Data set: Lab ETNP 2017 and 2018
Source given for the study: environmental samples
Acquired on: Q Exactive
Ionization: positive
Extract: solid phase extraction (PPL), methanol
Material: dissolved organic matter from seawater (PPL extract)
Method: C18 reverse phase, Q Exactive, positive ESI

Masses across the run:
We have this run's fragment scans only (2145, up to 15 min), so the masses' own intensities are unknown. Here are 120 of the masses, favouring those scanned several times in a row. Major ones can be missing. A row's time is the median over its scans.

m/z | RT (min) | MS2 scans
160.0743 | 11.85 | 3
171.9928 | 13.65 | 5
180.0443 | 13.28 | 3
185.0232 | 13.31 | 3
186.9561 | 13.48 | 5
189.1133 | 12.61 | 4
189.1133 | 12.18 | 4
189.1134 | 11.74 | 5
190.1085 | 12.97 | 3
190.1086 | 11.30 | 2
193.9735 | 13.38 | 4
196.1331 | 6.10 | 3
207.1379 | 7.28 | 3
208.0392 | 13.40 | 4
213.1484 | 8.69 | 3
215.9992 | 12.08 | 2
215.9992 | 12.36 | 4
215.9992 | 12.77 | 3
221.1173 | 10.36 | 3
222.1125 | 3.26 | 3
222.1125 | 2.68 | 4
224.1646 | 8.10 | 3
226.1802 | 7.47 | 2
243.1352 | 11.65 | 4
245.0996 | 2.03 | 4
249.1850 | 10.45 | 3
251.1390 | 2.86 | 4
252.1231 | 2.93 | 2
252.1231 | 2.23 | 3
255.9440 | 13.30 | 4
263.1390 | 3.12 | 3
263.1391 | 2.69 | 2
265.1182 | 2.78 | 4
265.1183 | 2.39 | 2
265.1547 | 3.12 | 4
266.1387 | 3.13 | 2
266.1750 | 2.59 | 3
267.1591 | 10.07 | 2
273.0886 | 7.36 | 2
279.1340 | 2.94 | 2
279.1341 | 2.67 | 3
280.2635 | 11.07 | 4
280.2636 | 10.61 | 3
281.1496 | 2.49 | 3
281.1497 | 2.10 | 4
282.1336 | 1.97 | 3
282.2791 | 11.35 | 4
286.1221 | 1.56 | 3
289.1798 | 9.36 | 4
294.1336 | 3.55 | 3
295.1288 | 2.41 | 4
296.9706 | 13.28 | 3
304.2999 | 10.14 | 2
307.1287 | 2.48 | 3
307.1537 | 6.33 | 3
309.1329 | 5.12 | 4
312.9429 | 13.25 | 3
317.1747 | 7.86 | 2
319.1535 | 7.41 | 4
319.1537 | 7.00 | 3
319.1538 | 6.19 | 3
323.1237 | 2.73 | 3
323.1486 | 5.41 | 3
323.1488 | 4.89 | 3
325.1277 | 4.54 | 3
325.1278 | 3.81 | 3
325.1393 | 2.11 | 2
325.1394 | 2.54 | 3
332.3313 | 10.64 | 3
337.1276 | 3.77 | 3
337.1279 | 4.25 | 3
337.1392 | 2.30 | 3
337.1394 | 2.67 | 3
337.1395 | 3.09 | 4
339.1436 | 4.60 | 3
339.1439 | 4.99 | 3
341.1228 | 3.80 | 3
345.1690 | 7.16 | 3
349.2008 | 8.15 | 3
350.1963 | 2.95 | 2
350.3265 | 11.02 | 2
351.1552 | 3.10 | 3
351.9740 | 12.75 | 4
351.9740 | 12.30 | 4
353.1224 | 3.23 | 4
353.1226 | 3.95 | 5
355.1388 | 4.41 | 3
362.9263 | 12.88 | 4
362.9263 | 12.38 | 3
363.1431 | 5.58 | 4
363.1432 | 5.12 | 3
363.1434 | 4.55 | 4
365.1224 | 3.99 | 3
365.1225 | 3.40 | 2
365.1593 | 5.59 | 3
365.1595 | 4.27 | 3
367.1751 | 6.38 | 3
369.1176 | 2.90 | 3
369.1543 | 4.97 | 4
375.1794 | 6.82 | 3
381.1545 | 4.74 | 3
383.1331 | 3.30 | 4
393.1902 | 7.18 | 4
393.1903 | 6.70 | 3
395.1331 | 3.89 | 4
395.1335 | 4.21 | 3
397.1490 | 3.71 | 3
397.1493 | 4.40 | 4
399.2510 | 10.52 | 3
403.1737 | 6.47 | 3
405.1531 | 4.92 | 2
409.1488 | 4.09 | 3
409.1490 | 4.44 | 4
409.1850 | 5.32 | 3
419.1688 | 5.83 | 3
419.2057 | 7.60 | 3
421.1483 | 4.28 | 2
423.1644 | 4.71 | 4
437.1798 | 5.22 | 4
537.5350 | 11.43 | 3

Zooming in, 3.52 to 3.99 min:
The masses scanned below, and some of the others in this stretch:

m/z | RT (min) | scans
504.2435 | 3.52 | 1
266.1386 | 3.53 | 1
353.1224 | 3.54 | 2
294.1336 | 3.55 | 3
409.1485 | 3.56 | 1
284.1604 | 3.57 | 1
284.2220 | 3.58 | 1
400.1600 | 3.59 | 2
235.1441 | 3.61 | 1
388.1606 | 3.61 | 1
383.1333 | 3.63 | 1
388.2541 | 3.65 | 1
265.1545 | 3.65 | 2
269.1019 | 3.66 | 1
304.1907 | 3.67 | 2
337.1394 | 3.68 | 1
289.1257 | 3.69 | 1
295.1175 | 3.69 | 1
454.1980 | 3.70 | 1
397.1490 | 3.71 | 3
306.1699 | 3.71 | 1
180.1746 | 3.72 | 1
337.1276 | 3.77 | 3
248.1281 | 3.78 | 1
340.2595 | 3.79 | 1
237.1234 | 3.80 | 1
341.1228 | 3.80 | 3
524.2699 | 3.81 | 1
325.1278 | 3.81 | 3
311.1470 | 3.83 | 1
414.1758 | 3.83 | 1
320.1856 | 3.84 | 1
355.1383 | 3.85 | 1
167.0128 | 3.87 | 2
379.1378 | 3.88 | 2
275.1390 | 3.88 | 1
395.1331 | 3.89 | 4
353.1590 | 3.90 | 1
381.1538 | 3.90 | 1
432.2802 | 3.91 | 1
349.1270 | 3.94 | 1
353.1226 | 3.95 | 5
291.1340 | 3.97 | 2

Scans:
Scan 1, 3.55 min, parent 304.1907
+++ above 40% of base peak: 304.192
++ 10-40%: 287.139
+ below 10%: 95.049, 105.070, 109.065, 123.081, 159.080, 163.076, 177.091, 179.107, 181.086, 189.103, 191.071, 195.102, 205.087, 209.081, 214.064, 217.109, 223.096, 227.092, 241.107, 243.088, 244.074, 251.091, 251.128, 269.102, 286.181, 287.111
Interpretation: Tentative composition C18H26NO3+.

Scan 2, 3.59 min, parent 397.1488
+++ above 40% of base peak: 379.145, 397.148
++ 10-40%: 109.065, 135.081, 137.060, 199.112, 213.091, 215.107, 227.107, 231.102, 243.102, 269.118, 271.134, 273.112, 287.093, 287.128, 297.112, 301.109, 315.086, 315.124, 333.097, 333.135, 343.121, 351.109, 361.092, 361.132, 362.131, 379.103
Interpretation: Tentative composition C19H25O9+. This ion alone may not settle the call. (p = 0.79).
Annotated peaks:
109.065: C7H9O+
135.081: C9H11O+
137.060: C8H9O2+
199.112: C14H15O+ (loss of C5H10O8)
213.091: C14H13O2+ (loss of C5H12O7)
215.107: C14H15O2+ (loss of C5H10O7)
227.107: C15H15O2+ (loss of C4H10O7)
231.102: C14H15O3+ (loss of C5H10O6)
243.102: C15H15O3+ (loss of C4H10O6)
269.118: C17H17O3+
271.134: C17H19O3+ (loss of C2H6O6)
273.112: C16H17O4+ (loss of C3H8O5)
287.128: C17H19O4+ (loss of C2H6O5)
297.112: C18H17O4+
315.086: C17H15O6+
315.124: C18H19O5+
333.097: C17H17O7+
397.148: precursor

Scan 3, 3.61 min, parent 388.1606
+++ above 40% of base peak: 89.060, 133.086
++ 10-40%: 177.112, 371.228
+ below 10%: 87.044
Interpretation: Ion C17H26NO9+, likely [M+NH4]+ of C17H22O9; structure open. (p = 0.87).
Annotated peaks:
87.044: C4H7O2+
89.060: C4H9O2+
177.112: C8H17O4+

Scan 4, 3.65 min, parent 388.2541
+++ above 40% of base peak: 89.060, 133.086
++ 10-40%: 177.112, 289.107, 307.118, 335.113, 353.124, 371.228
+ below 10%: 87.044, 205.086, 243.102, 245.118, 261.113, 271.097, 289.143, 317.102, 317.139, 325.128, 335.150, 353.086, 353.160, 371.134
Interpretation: [M+NH4]+ of C16H34O9; best candidate, uncertain: Octaethylene glycol, OCCOCCOCCOCCOCCOCCOCCOCCO. (p = 0.60).
Chance of each structure for C16H34O9 [M+NH4]+:
Octaethylene glycol, OCCOCCOCCOCCOCCOCCOCCOCCO (0.60)
other (0.40)
Annotated peaks:
87.044: C4H7O2+
89.060: C4H9O2+
177.112: C8H17O4+
205.086: C12H13O3+
371.228: C16H35O9+ (loss of NH3)

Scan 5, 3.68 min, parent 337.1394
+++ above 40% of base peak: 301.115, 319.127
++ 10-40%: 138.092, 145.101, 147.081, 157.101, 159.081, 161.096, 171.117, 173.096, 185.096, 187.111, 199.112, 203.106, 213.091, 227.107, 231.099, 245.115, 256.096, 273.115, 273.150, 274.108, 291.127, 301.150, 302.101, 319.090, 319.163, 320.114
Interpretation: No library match. No formula scored well. Neutral losses: NH3 to 320.114, H2O + NH3 to 302.101. By mass alone: 171.117 C13H15+, 157.101 C12H13+, 138.092 C8H12NO+.

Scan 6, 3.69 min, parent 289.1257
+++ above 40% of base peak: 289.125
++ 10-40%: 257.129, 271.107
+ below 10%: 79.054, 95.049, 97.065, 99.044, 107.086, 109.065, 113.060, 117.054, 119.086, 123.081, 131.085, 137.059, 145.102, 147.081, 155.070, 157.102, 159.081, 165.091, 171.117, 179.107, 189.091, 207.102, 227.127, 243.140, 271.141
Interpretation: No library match. No formula scored well. By mass alone: 171.117 C13H15+, 157.102 C12H13+, 131.085 C10H11+, 123.081 C8H11O+, 119.086 C9H11+, 117.054 C5H9O3+, 113.060 C6H9O2+, 109.065 C7H9O+, 107.086 C8H11+, 99.044 C5H7O2+, 97.065 C6H9O+, 95.049 C6H7O+, 79.054 C6H7+.

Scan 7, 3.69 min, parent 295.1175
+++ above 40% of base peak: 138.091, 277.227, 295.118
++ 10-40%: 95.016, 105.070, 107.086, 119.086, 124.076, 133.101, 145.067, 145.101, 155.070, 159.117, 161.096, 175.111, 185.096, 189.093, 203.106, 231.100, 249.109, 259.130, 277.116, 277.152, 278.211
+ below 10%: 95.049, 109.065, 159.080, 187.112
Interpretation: Tentative composition C15H19O6+.

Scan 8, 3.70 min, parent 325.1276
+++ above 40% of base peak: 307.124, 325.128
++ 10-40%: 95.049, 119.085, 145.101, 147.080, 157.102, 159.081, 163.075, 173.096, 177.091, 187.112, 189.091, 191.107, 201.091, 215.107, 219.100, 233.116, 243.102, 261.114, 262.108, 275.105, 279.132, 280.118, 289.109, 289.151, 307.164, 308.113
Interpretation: Ion C16H21O7+, likely [M+H]+ of C16H20O7; structure open. (p = 0.78).
Annotated peaks:
95.049: C6H7O+
119.085: C9H11+
147.080: C10H11O+ (loss of C6H10O6)
157.102: C12H13+ (loss of C4H8O7)
159.081: C11H11O+ (loss of C5H10O6)
163.075: C10H11O2+ (loss of C6H10O5)
173.096: C12H13O+ (loss of C4H8O6)
177.091: C11H13O2+ (loss of C5H8O5)
187.112: C13H15O+ (loss of C3H6O6)
189.091: C12H13O2+ (loss of C4H8O5)
191.107: C12H15O2+ (loss of C4H6O5)
201.091: C13H13O2+ (loss of C3H8O5)
215.107: C14H15O2+ (loss of C2H6O5)
243.102: C15H15O3+
325.128: precursor

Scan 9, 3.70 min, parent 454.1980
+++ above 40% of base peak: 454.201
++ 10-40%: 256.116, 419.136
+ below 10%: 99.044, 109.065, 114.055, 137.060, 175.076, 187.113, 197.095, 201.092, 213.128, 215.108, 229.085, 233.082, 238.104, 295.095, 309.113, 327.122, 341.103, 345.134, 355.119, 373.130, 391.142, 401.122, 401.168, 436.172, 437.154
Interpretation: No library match. No formula scored well. By mass alone: 114.055 C5H8NO2+, 109.065 C7H9O+, 99.044 C5H7O2+.

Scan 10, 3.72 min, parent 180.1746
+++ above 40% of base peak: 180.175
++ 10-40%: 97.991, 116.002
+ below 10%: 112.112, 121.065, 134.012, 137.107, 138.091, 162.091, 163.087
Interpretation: Tentative composition C12H22N+. The call may need more than this one scan.

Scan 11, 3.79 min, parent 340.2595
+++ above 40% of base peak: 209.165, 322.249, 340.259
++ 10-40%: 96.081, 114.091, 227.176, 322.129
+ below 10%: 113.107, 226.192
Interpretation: [M+H]+ of C18H33N3O3; best candidate, uncertain: O=C1CCCCCNC(=O)CCCCCNC(=O)CCCCCN1. (p = 0.69).
Chance of each structure:
O=C1CCCCCNC(=O)CCCCCNC(=O)CCCCCN1 as [M+H]+ (0.69)
6-[6-(6-aminohexanoylamino)hexanoylamino]hexanoic acid, NCCCCCC(=O)NCCCCCC(=O)NCCCCCC(=O)O as [M+H-H2O]+ (0.03)
other (0.28)
Annotated peaks:
96.081: C6H10N+
113.107: C6H13N2+
114.091: C6H12NO+
209.165: C12H21N2O+ (loss of C6H13NO2)
226.192: C12H24N3O+ (loss of C6H10O2)
227.176: C12H23N2O2+ (loss of C6H11NO)
322.249: C18H32N3O2+ (loss of H2O)
340.259: precursor

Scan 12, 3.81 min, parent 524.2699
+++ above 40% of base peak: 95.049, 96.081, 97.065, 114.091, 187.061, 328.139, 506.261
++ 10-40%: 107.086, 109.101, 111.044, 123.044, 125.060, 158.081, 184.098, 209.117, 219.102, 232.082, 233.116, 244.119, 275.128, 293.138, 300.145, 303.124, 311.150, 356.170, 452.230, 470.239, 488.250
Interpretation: Ion C23H42NO12+, likely [M+H]+ of C23H41NO12; structure open. (p = 0.71).
Annotated peaks:
95.049: C6H7O+
96.081: C6H10N+
97.065: C6H9O+
107.086: C8H11+
109.101: C8H13+
111.044: C6H7O2+
114.091: C6H12NO+
123.044: C7H7O2+
125.060: C7H9O2+
158.081: C7H12NO3+
184.098: C9H14NO3+
187.061: C8H11O5+
209.117: C12H17O3+
219.102: C13H15O3+
232.082: C9H14NO6+
233.116: C14H17O3+
244.119: C11H18NO5+
275.128: C16H19O4+
300.145: C14H22NO6+
470.239: C23H36NO9+ (loss of 3 H2O)
488.250: C23H38NO10+ (loss of 2 H2O)
506.261: C23H40NO11+ (loss of H2O)

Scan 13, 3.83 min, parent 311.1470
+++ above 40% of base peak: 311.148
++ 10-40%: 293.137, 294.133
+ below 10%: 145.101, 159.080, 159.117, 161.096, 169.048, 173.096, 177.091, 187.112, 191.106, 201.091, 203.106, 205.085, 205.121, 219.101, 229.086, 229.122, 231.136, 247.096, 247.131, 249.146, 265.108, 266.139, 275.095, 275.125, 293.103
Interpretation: Tentative composition C14H24NaO6+. This ion alone may not settle the call.

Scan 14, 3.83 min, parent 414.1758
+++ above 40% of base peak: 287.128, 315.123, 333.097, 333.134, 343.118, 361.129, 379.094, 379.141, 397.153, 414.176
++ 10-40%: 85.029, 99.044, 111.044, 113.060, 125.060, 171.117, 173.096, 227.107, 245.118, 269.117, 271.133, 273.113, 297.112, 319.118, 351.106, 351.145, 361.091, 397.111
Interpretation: Ion C19H28NO9+, likely [M+NH4]+ of C19H24O9; structure open. (p = 0.95).
Annotated peaks:
85.029: C4H5O2+
99.044: C5H7O2+
111.044: C6H7O2+
113.060: C6H9O2+
125.060: C7H9O2+
171.117: C13H15+
173.096: C12H13O+
227.107: C15H15O2+
245.118: C15H17O3+ (loss of C4H11NO6)
269.117: C17H17O3+
271.133: C17H19O3+
273.113: C16H17O4+
287.128: C17H19O4+
297.112: C18H17O4+
315.123: C18H19O5+
319.118: C17H19O6+
333.097: C17H17O7+
333.134: C18H21O6+
343.118: C19H19O6+
361.129: C19H21O7+ (loss of 2 H2O + NH3)
414.176: precursor

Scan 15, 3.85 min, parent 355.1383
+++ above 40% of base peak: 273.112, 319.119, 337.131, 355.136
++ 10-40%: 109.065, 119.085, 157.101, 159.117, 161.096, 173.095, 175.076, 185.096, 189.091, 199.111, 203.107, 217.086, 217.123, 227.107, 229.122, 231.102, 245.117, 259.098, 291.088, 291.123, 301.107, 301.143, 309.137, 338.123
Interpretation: Ion C17H23O8+, likely [M+H]+ of C17H22O8; structure open. (p = 0.92).
Annotated peaks:
109.065: C7H9O+
119.085: C9H11+
157.101: C12H13+ (loss of C5H10O8)
159.117: C12H15+ (loss of C5H8O8)
161.096: C11H13O+ (loss of C6H10O7)
175.076: C11H11O2+ (loss of C6H12O6)
185.096: C13H13O+ (loss of C4H10O7)
189.091: C12H13O2+ (loss of C5H10O6)
199.111: C14H15O+ (loss of C3H8O7)
203.107: C13H15O2+ (loss of C4H8O6)
217.086: C13H13O3+ (loss of C4H10O5)
217.123: C14H17O2+ (loss of C3H6O6)
227.107: C15H15O2+
229.122: C15H17O2+ (loss of C2H6O6)
231.102: C14H15O3+ (loss of C3H8O5)
245.117: C15H17O3+ (loss of C2H6O5)
259.098: C15H15O4+
273.112: C16H17O4+
291.123: C16H19O5+ (loss of CH2O2 + H2O)
301.107: C17H17O5+ (loss of 3 H2O)
355.136: precursor

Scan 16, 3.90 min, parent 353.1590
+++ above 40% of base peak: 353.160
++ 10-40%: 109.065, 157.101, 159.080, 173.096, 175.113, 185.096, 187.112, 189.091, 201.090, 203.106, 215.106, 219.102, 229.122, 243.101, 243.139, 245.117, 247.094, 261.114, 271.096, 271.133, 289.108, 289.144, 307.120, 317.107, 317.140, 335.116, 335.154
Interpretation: Ion C18H25O7+, likely [M+H]+ of C18H24O7; structure open. (p = 0.95).
Annotated peaks:
109.065: C7H9O+
157.101: C12H13+ (loss of C6H12O7)
159.080: C11H11O+ (loss of C7H14O6)
173.096: C12H13O+ (loss of C6H12O6)
175.113: C12H15O+ (loss of C6H10O6)
185.096: C13H13O+ (loss of C5H12O6)
187.112: C13H15O+ (loss of C5H10O6)
189.091: C12H13O2+ (loss of C6H12O5)
201.090: C13H13O2+ (loss of C5H12O5)
203.106: C13H15O2+ (loss of C5H10O5)
215.106: C14H15O2+ (loss of C4H10O5)
219.102: C13H15O3+ (loss of C5H10O4)
229.122: C15H17O2+ (loss of C3H8O5)
243.101: C15H15O3+
243.139: C16H19O2+ (loss of C2H6O5)
245.117: C15H17O3+ (loss of C3H8O4)
271.096: C16H15O4+
271.133: C17H19O3+
289.108: C16H17O5+
289.144: C17H21O4+ (loss of CH2O2 + H2O)
353.160: precursor

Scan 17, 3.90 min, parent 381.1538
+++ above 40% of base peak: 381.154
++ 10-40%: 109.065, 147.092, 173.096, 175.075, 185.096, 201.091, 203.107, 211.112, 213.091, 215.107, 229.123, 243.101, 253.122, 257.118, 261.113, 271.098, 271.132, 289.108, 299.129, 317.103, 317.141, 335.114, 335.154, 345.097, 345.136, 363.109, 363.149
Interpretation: Ion C19H25O8+, likely [M+H]+ of C19H24O8; structure open. (p = 0.93).
Annotated peaks:
109.065: C7H9O+
173.096: C12H13O+
175.075: C11H11O2+
185.096: C13H13O+ (loss of C6H12O7)
201.091: C13H13O2+ (loss of C6H12O6)
203.107: C13H15O2+ (loss of C6H10O6)
211.112: C15H15O+ (loss of C4H10O7)
213.091: C14H13O2+ (loss of C5H12O6)
215.107: C14H15O2+ (loss of C5H10O6)
229.123: C15H17O2+ (loss of C4H8O6)
253.122: C17H17O2+
257.118: C16H17O3+ (loss of C3H8O5)
261.113: C15H17O4+ (loss of C4H8O4)
289.108: C16H17O5+ (loss of C3H8O3)
299.129: C18H19O4+
317.103: C17H17O6+
381.154: precursor

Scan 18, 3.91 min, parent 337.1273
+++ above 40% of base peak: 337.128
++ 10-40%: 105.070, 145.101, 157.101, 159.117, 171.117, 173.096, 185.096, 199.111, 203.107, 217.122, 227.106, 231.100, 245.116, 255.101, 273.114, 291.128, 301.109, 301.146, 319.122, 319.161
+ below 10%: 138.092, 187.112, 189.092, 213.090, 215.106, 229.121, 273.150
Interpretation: Tentative composition C17H21O7+. (p = 0.67).
Annotated peaks:
105.070: C8H9+
157.101: C12H13+ (loss of C5H8O7)
159.117: C12H15+ (loss of C5H6O7)
171.117: C13H15+ (loss of C4H6O7)
173.096: C12H13O+ (loss of C5H8O6)
185.096: C13H13O+ (loss of C4H8O6)
187.112: C13H15O+ (loss of C4H6O6)
189.092: C12H13O2+ (loss of C5H8O5)
199.111: C14H15O+ (loss of C3H6O6)
203.107: C13H15O2+ (loss of C4H6O5)
213.090: C14H13O2+ (loss of C3H8O5)
215.106: C14H15O2+ (loss of C3H6O5)
217.122: C14H17O2+ (loss of C3H4O5)
227.106: C15H15O2+ (loss of C2H6O5)
255.101: C16H15O3+
337.128: precursor

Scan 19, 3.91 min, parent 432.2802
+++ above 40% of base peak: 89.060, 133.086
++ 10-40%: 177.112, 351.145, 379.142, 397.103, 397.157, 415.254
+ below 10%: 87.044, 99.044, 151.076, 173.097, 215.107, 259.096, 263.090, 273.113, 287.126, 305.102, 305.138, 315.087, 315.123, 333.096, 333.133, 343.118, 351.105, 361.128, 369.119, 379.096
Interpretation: Tentative composition C18H42NO10+. (p = 0.63).
Annotated peaks:
87.044: C4H7O2+
89.060: C4H9O2+
99.044: C5H7O2+
151.076: C9H11O2+
173.097: C12H13O+
177.112: C8H17O4+
215.107: C14H15O2+
415.254: C18H39O10+ (loss of NH3)

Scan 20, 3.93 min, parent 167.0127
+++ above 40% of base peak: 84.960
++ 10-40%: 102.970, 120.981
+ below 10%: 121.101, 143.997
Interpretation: Likely inorganic or metal-containing ion. (p = 0.80)

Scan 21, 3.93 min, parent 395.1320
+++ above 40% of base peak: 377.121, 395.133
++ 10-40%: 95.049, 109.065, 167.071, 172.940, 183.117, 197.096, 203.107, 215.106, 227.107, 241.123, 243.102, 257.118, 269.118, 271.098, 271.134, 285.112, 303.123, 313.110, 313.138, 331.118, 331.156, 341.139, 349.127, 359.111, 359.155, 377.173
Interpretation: Ion C19H23O9+, likely [M+H]+ of C19H22O9; structure open. (p = 0.85).
Annotated peaks:
95.049: C6H7O+
109.065: C7H9O+
167.071: C9H11O3+
183.117: C14H15+
197.096: C14H13O+ (loss of C5H10O8)
203.107: C13H15O2+ (loss of C6H8O7)
215.106: C14H15O2+ (loss of C5H8O7)
227.107: C15H15O2+ (loss of C4H8O7)
241.123: C16H17O2+ (loss of C3H6O7)
243.102: C15H15O3+ (loss of C4H8O6)
257.118: C16H17O3+ (loss of C3H6O6)
269.118: C17H17O3+ (loss of C2H6O6)
271.134: C17H19O3+ (loss of C2H4O6)
285.112: C17H17O4+ (loss of C2H6O5)
303.123: C17H19O5+ (loss of C2H4O4)
331.118: C18H19O6+ (loss of CH2O2 + H2O)
395.133: precursor

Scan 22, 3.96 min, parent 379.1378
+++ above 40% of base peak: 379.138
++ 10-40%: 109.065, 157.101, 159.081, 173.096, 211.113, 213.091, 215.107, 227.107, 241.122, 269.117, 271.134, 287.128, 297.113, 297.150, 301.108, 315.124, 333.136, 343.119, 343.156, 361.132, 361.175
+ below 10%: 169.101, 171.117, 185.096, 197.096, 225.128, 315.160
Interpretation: The ion is C19H23O8+. (p = 0.98).
Annotated peaks:
109.065: C7H9O+
157.101: C12H13+
159.081: C11H11O+
169.101: C13H13+
171.117: C13H15+
173.096: C12H13O+
185.096: C13H13O+ (loss of C6H10O7)
197.096: C14H13O+ (loss of C5H10O7)
211.113: C15H15O+ (loss of C4H8O7)
213.091: C14H13O2+ (loss of C5H10O6)
215.107: C14H15O2+ (loss of C5H8O6)
225.128: C16H17O+ (loss of C3H6O7)
227.107: C15H15O2+ (loss of C4H8O6)
241.122: C16H17O2+ (loss of C3H6O6)
269.117: C17H17O3+ (loss of C2H6O5)
287.128: C17H19O4+ (loss of C2H4O4)
297.113: C18H17O4+
315.124: C18H19O5+ (loss of CH2O2 + H2O)
343.119: C19H19O6+ (loss of 2 H2O)
379.138: precursor

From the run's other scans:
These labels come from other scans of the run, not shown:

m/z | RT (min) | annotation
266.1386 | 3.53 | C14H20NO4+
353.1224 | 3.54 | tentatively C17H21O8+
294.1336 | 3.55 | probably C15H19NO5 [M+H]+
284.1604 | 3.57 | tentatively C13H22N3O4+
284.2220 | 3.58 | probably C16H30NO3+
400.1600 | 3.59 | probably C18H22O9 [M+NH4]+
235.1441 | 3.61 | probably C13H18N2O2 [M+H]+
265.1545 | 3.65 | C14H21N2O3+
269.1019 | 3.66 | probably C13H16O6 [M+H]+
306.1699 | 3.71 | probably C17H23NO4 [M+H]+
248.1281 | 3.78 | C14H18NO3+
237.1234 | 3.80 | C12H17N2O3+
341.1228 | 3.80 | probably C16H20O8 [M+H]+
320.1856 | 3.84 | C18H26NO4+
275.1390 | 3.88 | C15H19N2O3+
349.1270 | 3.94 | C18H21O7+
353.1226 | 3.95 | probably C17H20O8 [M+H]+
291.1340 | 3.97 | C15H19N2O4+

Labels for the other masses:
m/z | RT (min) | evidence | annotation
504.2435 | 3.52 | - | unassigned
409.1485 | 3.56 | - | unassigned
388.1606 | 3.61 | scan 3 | probably C17H22O9 [M+NH4]+
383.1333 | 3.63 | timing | probably [M+H]+ of the molecule that gives 400.1600 (C18H22O9)
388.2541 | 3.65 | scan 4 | tentatively Octaethylene glycol, C16H34O9 [M+NH4]+, usually a lab contaminant
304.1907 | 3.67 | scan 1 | tentatively C18H26NO3+
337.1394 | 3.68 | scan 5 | unassigned
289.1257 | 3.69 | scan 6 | unassigned
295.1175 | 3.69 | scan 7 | tentatively C15H19O6+
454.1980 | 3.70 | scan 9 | unassigned
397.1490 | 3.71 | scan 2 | tentatively C19H25O9+
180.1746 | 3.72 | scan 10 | tentatively C12H22N+
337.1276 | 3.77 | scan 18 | tentatively C17H21O7+
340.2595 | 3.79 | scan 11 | tentatively O=C1CCCCCNC(=O)CCCCCNC(=O)CCCCCN1, C18H33N3O3 [M+H]+, usually a lab contaminant
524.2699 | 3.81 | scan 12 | probably C23H41NO12 [M+H]+
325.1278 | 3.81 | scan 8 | probably C16H20O7 [M+H]+
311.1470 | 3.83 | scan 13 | tentatively C14H24NaO6+
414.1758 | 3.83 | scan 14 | probably C19H24O9 [M+NH4]+
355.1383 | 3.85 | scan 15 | probably C17H22O8 [M+H]+
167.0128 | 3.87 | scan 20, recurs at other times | probably an inorganic or metal-containing ion (perhaps background, or a peak's tail)
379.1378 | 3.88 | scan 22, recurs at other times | C19H23O8+ (perhaps background, or a peak's tail)
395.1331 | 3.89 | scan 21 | probably C19H22O9 [M+H]+
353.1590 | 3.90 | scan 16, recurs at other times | probably C18H24O7 [M+H]+ (perhaps background, or a peak's tail)
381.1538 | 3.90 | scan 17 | probably C19H24O8 [M+H]+
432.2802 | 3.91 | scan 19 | tentatively C18H42NO10+, in a PEG-type series, so probably a contaminant

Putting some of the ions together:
- At 3.59 min, 2 masses probably come from one molecule, C18H22O9: 400.1600 [M+NH4]+ and 383.1333 [M+H]+.